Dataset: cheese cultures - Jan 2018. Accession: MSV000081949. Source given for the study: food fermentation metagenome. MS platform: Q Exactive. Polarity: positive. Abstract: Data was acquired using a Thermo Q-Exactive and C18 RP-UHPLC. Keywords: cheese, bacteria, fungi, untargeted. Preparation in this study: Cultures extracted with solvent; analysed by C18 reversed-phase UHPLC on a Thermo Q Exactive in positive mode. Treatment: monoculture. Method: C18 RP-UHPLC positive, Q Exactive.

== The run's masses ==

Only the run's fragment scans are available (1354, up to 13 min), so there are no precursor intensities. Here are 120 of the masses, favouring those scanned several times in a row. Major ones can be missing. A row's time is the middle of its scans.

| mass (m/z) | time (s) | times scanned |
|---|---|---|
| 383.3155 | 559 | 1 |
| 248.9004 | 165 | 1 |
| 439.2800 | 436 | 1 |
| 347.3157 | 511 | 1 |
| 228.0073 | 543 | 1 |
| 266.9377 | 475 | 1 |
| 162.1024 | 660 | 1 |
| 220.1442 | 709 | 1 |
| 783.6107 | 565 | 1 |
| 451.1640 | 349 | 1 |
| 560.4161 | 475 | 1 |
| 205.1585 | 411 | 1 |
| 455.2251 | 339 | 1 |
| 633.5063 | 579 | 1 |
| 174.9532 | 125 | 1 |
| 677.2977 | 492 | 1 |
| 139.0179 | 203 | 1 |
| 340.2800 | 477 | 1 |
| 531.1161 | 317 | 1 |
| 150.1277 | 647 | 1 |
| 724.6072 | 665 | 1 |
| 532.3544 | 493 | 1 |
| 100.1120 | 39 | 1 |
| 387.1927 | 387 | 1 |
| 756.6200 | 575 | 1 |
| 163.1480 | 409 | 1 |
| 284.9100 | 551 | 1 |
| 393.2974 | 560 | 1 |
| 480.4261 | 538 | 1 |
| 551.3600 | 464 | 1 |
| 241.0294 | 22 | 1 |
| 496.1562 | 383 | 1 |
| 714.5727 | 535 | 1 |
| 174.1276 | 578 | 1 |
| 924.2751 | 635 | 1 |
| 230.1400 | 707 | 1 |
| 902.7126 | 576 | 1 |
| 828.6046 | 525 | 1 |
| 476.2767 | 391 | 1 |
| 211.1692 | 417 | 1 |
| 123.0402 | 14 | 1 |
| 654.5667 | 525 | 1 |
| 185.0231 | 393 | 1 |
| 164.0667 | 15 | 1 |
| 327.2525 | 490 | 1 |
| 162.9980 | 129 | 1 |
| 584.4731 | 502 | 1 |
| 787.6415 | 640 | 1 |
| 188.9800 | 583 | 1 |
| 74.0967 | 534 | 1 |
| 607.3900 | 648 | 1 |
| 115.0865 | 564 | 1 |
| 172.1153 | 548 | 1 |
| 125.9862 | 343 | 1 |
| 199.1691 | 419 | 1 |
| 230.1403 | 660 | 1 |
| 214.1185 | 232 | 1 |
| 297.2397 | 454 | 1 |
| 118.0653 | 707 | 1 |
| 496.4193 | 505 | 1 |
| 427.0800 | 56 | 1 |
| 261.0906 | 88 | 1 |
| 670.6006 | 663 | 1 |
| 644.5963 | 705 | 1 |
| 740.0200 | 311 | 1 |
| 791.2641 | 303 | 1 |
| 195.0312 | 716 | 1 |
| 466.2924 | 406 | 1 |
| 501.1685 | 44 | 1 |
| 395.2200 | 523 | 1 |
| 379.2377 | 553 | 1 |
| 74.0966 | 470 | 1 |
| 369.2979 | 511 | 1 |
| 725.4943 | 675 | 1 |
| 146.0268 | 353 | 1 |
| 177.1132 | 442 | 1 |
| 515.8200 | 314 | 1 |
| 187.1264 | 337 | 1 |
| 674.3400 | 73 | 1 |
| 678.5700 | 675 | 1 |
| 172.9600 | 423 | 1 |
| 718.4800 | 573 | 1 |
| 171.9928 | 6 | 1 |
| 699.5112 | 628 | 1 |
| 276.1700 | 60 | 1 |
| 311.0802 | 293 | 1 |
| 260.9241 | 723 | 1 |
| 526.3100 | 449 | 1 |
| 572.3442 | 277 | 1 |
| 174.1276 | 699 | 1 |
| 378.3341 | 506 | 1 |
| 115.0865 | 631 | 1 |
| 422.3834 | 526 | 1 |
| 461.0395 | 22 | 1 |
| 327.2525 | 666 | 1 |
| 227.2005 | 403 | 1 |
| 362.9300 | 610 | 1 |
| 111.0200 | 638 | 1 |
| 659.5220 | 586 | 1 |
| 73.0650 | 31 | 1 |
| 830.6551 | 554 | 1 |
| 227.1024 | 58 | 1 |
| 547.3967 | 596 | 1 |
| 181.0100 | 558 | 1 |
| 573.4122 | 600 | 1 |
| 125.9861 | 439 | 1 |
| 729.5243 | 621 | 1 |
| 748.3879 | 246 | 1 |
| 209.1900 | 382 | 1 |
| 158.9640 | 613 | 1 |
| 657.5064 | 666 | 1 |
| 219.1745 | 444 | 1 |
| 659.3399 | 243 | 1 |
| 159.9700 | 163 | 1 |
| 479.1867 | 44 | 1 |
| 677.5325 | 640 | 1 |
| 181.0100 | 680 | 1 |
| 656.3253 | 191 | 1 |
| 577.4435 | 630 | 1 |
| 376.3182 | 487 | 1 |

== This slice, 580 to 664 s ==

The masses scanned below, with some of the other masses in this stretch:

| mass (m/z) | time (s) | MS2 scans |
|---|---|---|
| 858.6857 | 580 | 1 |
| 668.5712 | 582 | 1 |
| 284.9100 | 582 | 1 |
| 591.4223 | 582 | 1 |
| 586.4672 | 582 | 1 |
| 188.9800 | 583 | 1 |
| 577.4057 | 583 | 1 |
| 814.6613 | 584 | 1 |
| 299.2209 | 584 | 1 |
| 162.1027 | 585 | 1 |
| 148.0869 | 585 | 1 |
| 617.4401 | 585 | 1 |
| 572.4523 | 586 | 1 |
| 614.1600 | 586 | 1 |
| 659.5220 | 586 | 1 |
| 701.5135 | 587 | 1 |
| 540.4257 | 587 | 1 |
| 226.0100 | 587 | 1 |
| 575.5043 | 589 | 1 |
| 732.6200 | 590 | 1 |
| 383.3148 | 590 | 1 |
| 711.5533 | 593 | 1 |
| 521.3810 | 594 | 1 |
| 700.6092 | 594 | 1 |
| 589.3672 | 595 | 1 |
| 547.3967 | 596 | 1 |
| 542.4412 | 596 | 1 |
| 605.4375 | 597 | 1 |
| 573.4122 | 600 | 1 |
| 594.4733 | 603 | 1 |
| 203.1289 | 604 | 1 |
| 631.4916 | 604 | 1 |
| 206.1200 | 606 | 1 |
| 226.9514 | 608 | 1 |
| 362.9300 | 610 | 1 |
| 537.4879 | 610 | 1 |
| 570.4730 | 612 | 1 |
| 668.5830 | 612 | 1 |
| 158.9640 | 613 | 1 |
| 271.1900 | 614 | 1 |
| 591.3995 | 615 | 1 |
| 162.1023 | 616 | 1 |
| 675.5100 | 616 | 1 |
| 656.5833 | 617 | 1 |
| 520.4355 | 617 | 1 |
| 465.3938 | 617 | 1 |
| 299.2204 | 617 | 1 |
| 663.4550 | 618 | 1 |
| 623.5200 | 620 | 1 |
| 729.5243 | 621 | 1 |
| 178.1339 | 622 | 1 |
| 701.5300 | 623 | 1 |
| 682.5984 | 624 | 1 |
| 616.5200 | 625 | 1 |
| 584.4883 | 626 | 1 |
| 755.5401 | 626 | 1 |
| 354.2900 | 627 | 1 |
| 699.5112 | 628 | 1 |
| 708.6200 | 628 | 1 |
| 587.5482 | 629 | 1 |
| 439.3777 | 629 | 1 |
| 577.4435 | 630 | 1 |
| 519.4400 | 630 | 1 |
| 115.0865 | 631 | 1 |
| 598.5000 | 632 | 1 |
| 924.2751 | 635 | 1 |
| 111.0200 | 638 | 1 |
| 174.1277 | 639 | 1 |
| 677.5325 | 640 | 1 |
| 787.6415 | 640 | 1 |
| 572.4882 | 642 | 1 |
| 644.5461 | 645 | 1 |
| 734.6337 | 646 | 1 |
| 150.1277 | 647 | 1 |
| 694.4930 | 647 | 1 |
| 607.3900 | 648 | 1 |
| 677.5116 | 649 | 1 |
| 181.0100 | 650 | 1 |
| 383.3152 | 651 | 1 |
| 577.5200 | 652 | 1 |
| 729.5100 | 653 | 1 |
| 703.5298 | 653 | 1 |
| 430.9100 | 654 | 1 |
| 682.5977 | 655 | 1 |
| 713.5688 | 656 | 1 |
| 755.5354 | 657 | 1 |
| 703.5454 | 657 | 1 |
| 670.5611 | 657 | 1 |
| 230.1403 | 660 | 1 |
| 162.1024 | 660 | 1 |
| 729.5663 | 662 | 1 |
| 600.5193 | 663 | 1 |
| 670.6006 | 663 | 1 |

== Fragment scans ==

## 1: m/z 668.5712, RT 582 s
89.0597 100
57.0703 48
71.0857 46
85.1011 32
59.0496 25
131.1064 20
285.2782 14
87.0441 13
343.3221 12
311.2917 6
Small ions: 131.1064 C7H15O2+, 89.0597 C4H9O2+, 87.0441 C4H7O2+, 85.1011 C6H13+, 71.0857 C5H11+, 59.0496 C3H7O+, 57.0703 C4H9+.

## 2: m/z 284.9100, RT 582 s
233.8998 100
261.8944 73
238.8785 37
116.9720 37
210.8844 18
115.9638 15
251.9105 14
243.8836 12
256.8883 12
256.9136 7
Reads as inorganic or metal-containing ion. (p = 0.80)

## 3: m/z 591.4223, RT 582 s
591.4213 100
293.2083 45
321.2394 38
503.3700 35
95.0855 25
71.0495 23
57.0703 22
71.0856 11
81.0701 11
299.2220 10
Ion formula probably C33H60NaO7+.
Peak assignments:
  m/z 57.0703 C4H9+
  m/z 71.0495 C4H7O+
  m/z 71.0856 C5H11+
  m/z 81.0701 C6H9+
  m/z 95.0855 C7H11+
  m/z 293.2083 C16H30NaO3+
  m/z 299.2220 C17H31O4+
  m/z 321.2394 C18H34NaO3+
  m/z 503.3700 C29H52NaO5+ (C4H8O2 lost)
  m/z 591.4213 precursor

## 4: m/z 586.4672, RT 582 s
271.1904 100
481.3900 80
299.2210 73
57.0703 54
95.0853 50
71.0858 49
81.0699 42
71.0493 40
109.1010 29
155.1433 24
Ion formula probably C33H64NO7+.
Peak assignments:
  m/z 57.0703 C4H9+
  m/z 71.0493 C4H7O+
  m/z 71.0858 C5H11+
  m/z 81.0699 C6H9+
  m/z 95.0853 C7H11+
  m/z 109.1010 C8H13+
  m/z 155.1433 C10H19O+
  m/z 271.1904 C15H27O4+
  m/z 299.2210 C17H31O4+
  m/z 481.3900 C29H53O5+

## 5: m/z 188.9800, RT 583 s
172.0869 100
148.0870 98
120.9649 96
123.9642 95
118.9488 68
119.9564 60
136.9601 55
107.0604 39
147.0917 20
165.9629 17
Reads as inorganic or metal-containing ion. A better scan would help confirm this. (p = 0.78)

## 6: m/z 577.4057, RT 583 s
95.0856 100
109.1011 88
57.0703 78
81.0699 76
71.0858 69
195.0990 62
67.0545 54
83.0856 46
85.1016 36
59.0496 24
Ion formula probably C32H58NaO7+.
Peak assignments:
  m/z 57.0703 C4H9+
  m/z 59.0496 C3H7O+
  m/z 67.0545 C5H7+
  m/z 71.0858 C5H11+
  m/z 81.0699 C6H9+
  m/z 83.0856 C6H11+
  m/z 85.1016 C6H13+
  m/z 95.0856 C7H11+
  m/z 109.1011 C8H13+
  m/z 195.0990 C9H16NaO3+

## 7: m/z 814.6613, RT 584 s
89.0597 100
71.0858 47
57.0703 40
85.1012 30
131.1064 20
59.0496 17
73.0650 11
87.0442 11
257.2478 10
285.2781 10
Tentatively CCCCCCCCCCCCCCCCCCOCCOCCOCCCCCOCCOCCOCCOCCOCCOCCOCCOCCO or a related isomer (C43H88O12, [M+NH4]+). (p = 0.51).
Peak assignments:
  m/z 57.0703 C4H9+
  m/z 59.0496 C3H7O+
  m/z 71.0858 C5H11+
  m/z 73.0650 C4H9O+
  m/z 85.1012 C6H13+
  m/z 87.0442 C4H7O2+
  m/z 131.1064 C7H15O2+
  m/z 257.2478 C16H33O2+
  m/z 285.2781 C18H37O2+

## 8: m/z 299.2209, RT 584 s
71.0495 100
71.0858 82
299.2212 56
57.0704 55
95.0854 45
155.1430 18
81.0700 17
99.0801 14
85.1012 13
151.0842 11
Ion formula probably C17H31O4+.
Peak assignments:
  m/z 57.0704 C4H9+
  m/z 71.0495 C4H7O+
  m/z 71.0858 C5H11+
  m/z 81.0700 C6H9+
  m/z 85.1012 C6H13+
  m/z 95.0854 C7H11+
  m/z 99.0801 C6H11O+
  m/z 155.1430 C10H19O+
  m/z 299.2212 precursor

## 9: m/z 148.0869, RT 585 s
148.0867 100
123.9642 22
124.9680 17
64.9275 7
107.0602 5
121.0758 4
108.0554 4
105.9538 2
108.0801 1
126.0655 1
C8H10N3+; most likely C8H9N3 as [M+H]+. No structure assigned.

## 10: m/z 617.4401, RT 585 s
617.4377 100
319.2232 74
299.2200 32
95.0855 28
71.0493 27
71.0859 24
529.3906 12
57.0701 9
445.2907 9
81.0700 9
Small ions: 95.0855 C7H11+, 81.0700 C6H9+, 71.0859 C5H11+, 71.0493 C4H7O+, 57.0701 C4H9+.

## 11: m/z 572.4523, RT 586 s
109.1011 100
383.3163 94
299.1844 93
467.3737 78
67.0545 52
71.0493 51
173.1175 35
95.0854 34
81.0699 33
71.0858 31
Ion formula probably C32H62NO7+.
Peak assignments:
  m/z 67.0545 C5H7+
  m/z 71.0493 C4H7O+
  m/z 71.0858 C5H11+
  m/z 81.0699 C6H9+
  m/z 95.0854 C7H11+
  m/z 109.1011 C8H13+
  m/z 173.1175 C9H17O3+
  m/z 299.1844 C16H27O5+
  m/z 383.3163 C23H43O4+
  m/z 467.3737 C28H51O5+

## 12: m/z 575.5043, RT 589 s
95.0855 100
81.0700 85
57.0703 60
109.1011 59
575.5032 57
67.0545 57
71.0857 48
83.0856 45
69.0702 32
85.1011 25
The ion is C37H67O4+. (p = 1.00). Class: Glycerolipids.
Peak assignments:
  m/z 57.0703 C4H9+
  m/z 67.0545 C5H7+
  m/z 69.0702 C5H9+
  m/z 71.0857 C5H11+
  m/z 81.0700 C6H9+
  m/z 83.0856 C6H11+
  m/z 85.1011 C6H13+
  m/z 95.0855 C7H11+
  m/z 109.1011 C8H13+
  m/z 575.5032 precursor

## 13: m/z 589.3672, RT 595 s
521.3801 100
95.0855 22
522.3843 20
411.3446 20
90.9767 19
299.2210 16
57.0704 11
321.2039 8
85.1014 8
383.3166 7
Small ions: 95.0855 C7H11+, 85.1014 C6H13+, 57.0704 C4H9+.

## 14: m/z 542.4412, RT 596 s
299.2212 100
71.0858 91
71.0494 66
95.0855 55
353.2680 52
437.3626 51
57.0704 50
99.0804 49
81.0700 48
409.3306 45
The ion is C31H60NO6+. (p = 0.99).
Peak assignments:
  m/z 57.0704 C4H9+
  m/z 71.0494 C4H7O+
  m/z 71.0858 C5H11+
  m/z 81.0700 C6H9+
  m/z 95.0855 C7H11+
  m/z 99.0804 C6H11O+
  m/z 299.2212 C17H31O4+
  m/z 353.2680 C21H37O4+
  m/z 409.3306 C25H45O4+
  m/z 437.3626 C27H49O4+

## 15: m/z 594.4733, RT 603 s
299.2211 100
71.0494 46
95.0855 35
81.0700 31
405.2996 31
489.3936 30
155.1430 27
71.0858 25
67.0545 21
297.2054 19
Level 3: TG 32:3 | C35H60O6 | [M+NH4]+. Sum composition; the individual chains are not resolved.
Peak assignments:
  m/z 67.0545 C5H7+
  m/z 71.0494 C4H7O+
  m/z 71.0858 C5H11+
  m/z 81.0700 C6H9+
  m/z 95.0855 C7H11+
  m/z 155.1430 C10H19O+
  m/z 297.2054 C17H29O4+
  m/z 299.2211 C17H31O4+
  m/z 405.2996 C25H41O4+
  m/z 489.3936 C31H53O4+

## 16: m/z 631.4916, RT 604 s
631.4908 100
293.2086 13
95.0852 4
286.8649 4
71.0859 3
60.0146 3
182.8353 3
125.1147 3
Ion formula probably C37H68NaO6+.
Peak assignments:
  m/z 71.0859 C5H11+
  m/z 95.0852 C7H11+
  m/z 293.2086 C16H30NaO3+
  m/z 631.4908 precursor

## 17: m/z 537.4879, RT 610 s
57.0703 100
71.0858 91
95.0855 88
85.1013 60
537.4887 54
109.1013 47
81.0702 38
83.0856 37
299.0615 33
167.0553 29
Ion formula probably C34H65O4+.
Peak assignments:
  m/z 57.0703 C4H9+
  m/z 71.0858 C5H11+
  m/z 81.0702 C6H9+
  m/z 83.0856 C6H11+
  m/z 85.1013 C6H13+
  m/z 95.0855 C7H11+
  m/z 109.1013 C8H13+
  m/z 537.4887 precursor

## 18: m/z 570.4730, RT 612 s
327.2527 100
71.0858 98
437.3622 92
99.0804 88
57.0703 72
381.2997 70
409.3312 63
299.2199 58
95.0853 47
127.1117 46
triacylglycerol; TG 30:1; C33H60O6; [M+NH4]+.
Peak assignments:
  m/z 57.0703 C4H9+
  m/z 71.0858 C5H11+
  m/z 95.0853 C7H11+
  m/z 99.0804 C6H11O+
  m/z 127.1117 C8H15O+
  m/z 327.2527 C19H35O4+
  m/z 381.2997 C23H41O4+
  m/z 409.3312 C25H45O4+
  m/z 437.3622 C27H49O4+

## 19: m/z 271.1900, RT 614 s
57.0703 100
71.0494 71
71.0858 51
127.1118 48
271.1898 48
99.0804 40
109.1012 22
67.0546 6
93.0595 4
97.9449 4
The ion is C15H27O4+. Possibly formed in the source. (p = 0.98).
Peak assignments:
  m/z 57.0703 C4H9+
  m/z 67.0546 C5H7+
  m/z 71.0494 C4H7O+
  m/z 71.0858 C5H11+
  m/z 99.0804 C6H11O+
  m/z 109.1012 C8H13+
  m/z 127.1118 C8H15O+
  m/z 271.1898 precursor

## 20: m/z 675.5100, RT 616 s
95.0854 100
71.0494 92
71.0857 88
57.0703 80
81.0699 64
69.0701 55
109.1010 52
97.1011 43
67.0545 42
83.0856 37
Ranked ion formulas (unconfirmed): C43H67N2O4+ 0.12. Small ions: 109.1010 C8H13+, 97.1011 C7H13+, 95.0854 C7H11+, 83.0856 C6H11+, 81.0699 C6H9+, 71.0857 C5H11+, 71.0494 C4H7O+, 69.0701 C5H9+, 67.0545 C5H7+, 57.0703 C4H9+.

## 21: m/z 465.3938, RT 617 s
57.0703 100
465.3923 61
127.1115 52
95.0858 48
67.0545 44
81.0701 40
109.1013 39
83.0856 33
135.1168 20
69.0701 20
The ion is C29H53O4+. Possibly formed in the source. (p = 0.96).
Peak assignments:
  m/z 57.0703 C4H9+
  m/z 67.0545 C5H7+
  m/z 69.0701 C5H9+
  m/z 81.0701 C6H9+
  m/z 83.0856 C6H11+
  m/z 95.0858 C7H11+
  m/z 109.1013 C8H13+
  m/z 127.1115 C8H15O+
  m/z 135.1168 C10H15+
  m/z 465.3923 precursor

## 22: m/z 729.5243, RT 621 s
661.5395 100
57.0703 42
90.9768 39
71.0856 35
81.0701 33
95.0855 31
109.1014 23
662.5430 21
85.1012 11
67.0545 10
Small ions: 109.1014 C8H13+, 95.0855 C7H11+, 85.1012 C6H13+, 81.0701 C6H9+, 71.0856 C5H11+, 67.0545 C5H7+, 57.0703 C4H9+.

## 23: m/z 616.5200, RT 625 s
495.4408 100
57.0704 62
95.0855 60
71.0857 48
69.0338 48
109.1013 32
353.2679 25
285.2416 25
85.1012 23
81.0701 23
Small ions: 109.1013 C8H13+, 95.0855 C7H11+, 85.1012 C6H13+, 81.0701 C6H9+, 71.0857 C5H11+, 69.0338 C4H5O+, 57.0704 C4H9+.

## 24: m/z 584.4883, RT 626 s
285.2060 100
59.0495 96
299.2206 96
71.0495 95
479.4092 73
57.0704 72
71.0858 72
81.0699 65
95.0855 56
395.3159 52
triacylglycerol; TG 31:1; C34H62O6; [M+NH4]+.
Peak assignments:
  m/z 57.0704 C4H9+
  m/z 59.0495 C3H7O+
  m/z 71.0495 C4H7O+
  m/z 71.0858 C5H11+
  m/z 81.0699 C6H9+
  m/z 95.0855 C7H11+
  m/z 285.2060 C16H29O4+
  m/z 299.2206 C17H31O4+
  m/z 395.3159 C24H43O4+
  m/z 479.4092 C30H55O4+

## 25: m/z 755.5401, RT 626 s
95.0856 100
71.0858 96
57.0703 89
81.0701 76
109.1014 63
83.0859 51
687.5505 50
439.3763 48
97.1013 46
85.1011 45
Ranked ion formulas (unconfirmed): C41H75N2O10+ 0.30. Small ions: 109.1014 C8H13+, 97.1013 C7H13+, 95.0856 C7H11+, 85.1011 C6H13+, 83.0859 C6H11+, 81.0701 C6H9+, 71.0858 C5H11+, 57.0703 C4H9+.

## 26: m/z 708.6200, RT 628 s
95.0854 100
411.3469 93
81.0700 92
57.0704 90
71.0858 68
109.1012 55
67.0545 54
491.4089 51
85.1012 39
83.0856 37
Small ions: 109.1012 C8H13+, 95.0854 C7H11+, 85.1012 C6H13+, 83.0856 C6H11+, 81.0700 C6H9+, 71.0858 C5H11+, 67.0545 C5H7+, 57.0704 C4H9+.

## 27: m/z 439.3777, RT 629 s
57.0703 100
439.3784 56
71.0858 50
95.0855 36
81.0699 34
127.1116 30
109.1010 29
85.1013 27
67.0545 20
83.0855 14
The ion is C27H51O4+. (p = 1.00).
Peak assignments:
  m/z 57.0703 C4H9+
  m/z 67.0545 C5H7+
  m/z 71.0858 C5H11+
  m/z 81.0699 C6H9+
  m/z 83.0855 C6H11+
  m/z 85.1013 C6H13+
  m/z 95.0855 C7H11+
  m/z 109.1010 C8H13+
  m/z 127.1116 C8H15O+
  m/z 439.3784 precursor

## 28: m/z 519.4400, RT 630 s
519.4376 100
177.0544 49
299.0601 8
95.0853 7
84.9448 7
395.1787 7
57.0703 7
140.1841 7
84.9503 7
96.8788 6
Small ions: 95.0853 C7H11+, 57.0703 C4H9+.

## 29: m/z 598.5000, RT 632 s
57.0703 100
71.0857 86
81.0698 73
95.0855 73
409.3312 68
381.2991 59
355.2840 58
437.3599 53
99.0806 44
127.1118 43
C35H68NO6+; most likely C35H64O6 as [M+NH4]+. No structure assigned. (p = 0.72).
Peak assignments:
  m/z 57.0703 C4H9+
  m/z 71.0857 C5H11+
  m/z 81.0698 C6H9+
  m/z 95.0855 C7H11+
  m/z 99.0806 C6H11O+
  m/z 127.1118 C8H15O+
  m/z 355.2840 C21H39O4+
  m/z 381.2991 C23H41O4+
  m/z 409.3312 C25H45O4+

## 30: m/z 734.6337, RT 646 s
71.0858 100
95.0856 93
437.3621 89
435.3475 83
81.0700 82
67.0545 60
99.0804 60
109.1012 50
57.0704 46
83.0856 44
The ion is C45H84NO6+. (p = 1.00).
Peak assignments:
  m/z 57.0704 C4H9+
  m/z 67.0545 C5H7+
  m/z 71.0858 C5H11+
  m/z 81.0700 C6H9+
  m/z 83.0856 C6H11+
  m/z 95.0856 C7H11+
  m/z 99.0804 C6H11O+
  m/z 109.1012 C8H13+
  m/z 435.3475 C27H47O4+
  m/z 437.3621 C27H49O4+

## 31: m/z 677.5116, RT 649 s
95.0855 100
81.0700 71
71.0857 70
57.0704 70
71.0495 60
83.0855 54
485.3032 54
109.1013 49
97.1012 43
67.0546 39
Ion formula probably C39H74KO6+.
Peak assignments:
  m/z 57.0704 C4H9+
  m/z 67.0546 C5H7+
  m/z 71.0495 C4H7O+
  m/z 71.0857 C5H11+
  m/z 81.0700 C6H9+
  m/z 83.0855 C6H11+
  m/z 95.0855 C7H11+
  m/z 97.1012 C7H13+
  m/z 109.1013 C8H13+

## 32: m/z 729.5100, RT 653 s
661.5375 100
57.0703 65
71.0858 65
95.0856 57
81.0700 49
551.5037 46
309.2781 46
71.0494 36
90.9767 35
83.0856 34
Small ions: 95.0856 C7H11+, 83.0856 C6H11+, 81.0700 C6H9+, 71.0858 C5H11+, 71.0494 C4H7O+, 57.0703 C4H9+.

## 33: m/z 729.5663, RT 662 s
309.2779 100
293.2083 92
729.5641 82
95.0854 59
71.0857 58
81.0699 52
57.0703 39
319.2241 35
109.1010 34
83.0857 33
Ion formula probably C43H78NaO7+.
Peak assignments:
  m/z 57.0703 C4H9+
  m/z 71.0857 C5H11+
  m/z 81.0699 C6H9+
  m/z 83.0857 C6H11+
  m/z 95.0854 C7H11+
  m/z 109.1010 C8H13+
  m/z 293.2083 C16H30NaO3+
  m/z 309.2779 C20H37O2+
  m/z 319.2241 C18H32NaO3+
  m/z 729.5641 precursor

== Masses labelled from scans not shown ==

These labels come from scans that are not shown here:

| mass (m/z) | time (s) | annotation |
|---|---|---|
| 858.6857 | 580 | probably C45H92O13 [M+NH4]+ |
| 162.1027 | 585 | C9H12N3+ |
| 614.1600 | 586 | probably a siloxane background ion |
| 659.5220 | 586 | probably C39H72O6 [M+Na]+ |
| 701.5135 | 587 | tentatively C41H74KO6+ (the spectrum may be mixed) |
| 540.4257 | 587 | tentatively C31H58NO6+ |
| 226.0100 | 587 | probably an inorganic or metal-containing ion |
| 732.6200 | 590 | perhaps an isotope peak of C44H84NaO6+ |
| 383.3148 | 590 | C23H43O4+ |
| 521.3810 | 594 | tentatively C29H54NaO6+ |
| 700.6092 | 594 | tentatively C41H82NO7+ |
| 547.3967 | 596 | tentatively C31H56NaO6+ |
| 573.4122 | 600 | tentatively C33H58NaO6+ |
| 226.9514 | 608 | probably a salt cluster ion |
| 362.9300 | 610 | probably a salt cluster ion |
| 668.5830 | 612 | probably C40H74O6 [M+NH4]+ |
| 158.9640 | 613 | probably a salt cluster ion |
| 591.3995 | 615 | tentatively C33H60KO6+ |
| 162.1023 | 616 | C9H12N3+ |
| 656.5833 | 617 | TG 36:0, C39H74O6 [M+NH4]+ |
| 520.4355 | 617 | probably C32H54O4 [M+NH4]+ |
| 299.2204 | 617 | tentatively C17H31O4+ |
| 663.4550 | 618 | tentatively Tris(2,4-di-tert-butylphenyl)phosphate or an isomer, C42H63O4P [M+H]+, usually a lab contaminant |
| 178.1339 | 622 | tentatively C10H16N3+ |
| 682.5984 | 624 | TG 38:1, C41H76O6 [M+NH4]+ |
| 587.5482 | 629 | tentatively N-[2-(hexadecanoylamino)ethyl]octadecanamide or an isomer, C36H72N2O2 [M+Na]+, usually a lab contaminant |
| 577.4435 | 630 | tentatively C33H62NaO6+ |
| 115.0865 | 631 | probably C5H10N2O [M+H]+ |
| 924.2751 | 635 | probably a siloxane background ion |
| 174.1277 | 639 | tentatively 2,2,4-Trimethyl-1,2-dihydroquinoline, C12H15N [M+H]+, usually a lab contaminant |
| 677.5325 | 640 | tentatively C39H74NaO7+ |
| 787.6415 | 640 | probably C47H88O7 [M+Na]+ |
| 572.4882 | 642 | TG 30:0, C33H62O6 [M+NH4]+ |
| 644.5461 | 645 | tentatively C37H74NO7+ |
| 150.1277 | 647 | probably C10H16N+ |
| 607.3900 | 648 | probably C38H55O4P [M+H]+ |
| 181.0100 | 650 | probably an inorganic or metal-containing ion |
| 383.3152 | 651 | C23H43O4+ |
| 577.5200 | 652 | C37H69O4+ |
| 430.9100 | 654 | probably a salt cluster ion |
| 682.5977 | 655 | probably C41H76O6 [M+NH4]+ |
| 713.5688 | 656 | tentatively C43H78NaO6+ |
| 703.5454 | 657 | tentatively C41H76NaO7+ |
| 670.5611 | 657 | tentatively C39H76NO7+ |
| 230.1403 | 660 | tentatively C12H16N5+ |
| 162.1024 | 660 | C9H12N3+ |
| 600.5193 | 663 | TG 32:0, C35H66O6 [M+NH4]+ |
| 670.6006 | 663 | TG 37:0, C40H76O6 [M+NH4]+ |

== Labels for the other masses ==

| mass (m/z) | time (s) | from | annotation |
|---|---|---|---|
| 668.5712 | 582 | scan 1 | unlabelled |
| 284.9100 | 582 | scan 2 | probably an inorganic or metal-containing ion |
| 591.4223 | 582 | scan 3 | tentatively C33H60NaO7+ |
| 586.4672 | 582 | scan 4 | tentatively C33H64NO7+ |
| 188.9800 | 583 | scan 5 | probably an inorganic or metal-containing ion |
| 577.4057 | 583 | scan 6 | tentatively C32H58NaO7+ |
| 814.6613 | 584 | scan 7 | tentatively CCCCCCCCCCCCCCCCCCOCCOCCOCCCCCOCCOCCOCCOCCOCCOCCOCCOCCO or an isomer, C43H88O12 [M+NH4]+, usually a lab contaminant |
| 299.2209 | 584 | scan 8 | tentatively C17H31O4+ |
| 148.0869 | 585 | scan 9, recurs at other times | probably C8H9N3 [M+H]+ (perhaps background, or a peak's tail) |
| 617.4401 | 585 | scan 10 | unlabelled |
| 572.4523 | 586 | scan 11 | tentatively C32H62NO7+ |
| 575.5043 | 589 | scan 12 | C37H67O4+ |
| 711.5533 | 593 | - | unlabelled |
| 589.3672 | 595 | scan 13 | unlabelled |
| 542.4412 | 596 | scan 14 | C31H60NO6+ |
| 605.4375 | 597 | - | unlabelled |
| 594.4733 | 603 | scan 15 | TG 32:3, C35H60O6 [M+NH4]+ |
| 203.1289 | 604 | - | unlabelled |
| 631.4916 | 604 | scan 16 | tentatively C37H68NaO6+ |
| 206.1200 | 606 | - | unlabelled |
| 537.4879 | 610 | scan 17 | tentatively C34H65O4+ |
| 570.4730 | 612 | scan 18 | TG 30:1, C33H60O6 [M+NH4]+ |
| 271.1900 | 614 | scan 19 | C15H27O4+ |
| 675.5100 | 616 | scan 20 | unlabelled |
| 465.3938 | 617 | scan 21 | C29H53O4+ |
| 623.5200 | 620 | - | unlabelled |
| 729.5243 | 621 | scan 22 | unlabelled |
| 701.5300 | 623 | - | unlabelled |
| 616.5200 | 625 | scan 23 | unlabelled |
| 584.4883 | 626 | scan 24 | TG 31:1, C34H62O6 [M+NH4]+ |
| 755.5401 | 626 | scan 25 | unlabelled |
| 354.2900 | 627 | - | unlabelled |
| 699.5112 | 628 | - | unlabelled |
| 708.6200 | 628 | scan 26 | unlabelled |
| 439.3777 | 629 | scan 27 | C27H51O4+ |
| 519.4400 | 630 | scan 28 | unlabelled |
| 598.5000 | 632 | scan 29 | probably C35H64O6 [M+NH4]+ |
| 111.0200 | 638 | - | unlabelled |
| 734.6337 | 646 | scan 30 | C45H84NO6+ |
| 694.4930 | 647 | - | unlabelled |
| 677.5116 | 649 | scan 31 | tentatively C39H74KO6+ |
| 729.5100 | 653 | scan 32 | unlabelled |
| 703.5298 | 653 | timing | probably [M+K]+ of the molecule that gives 682.5977 (C41H76O6) |
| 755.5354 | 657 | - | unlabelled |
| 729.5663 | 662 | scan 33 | tentatively C43H78NaO7+ |

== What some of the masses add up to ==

- At 655 s, 2 masses probably come from one molecule, C41H76O6: 682.5977 [M+NH4]+ and 703.5298 [M+K]+.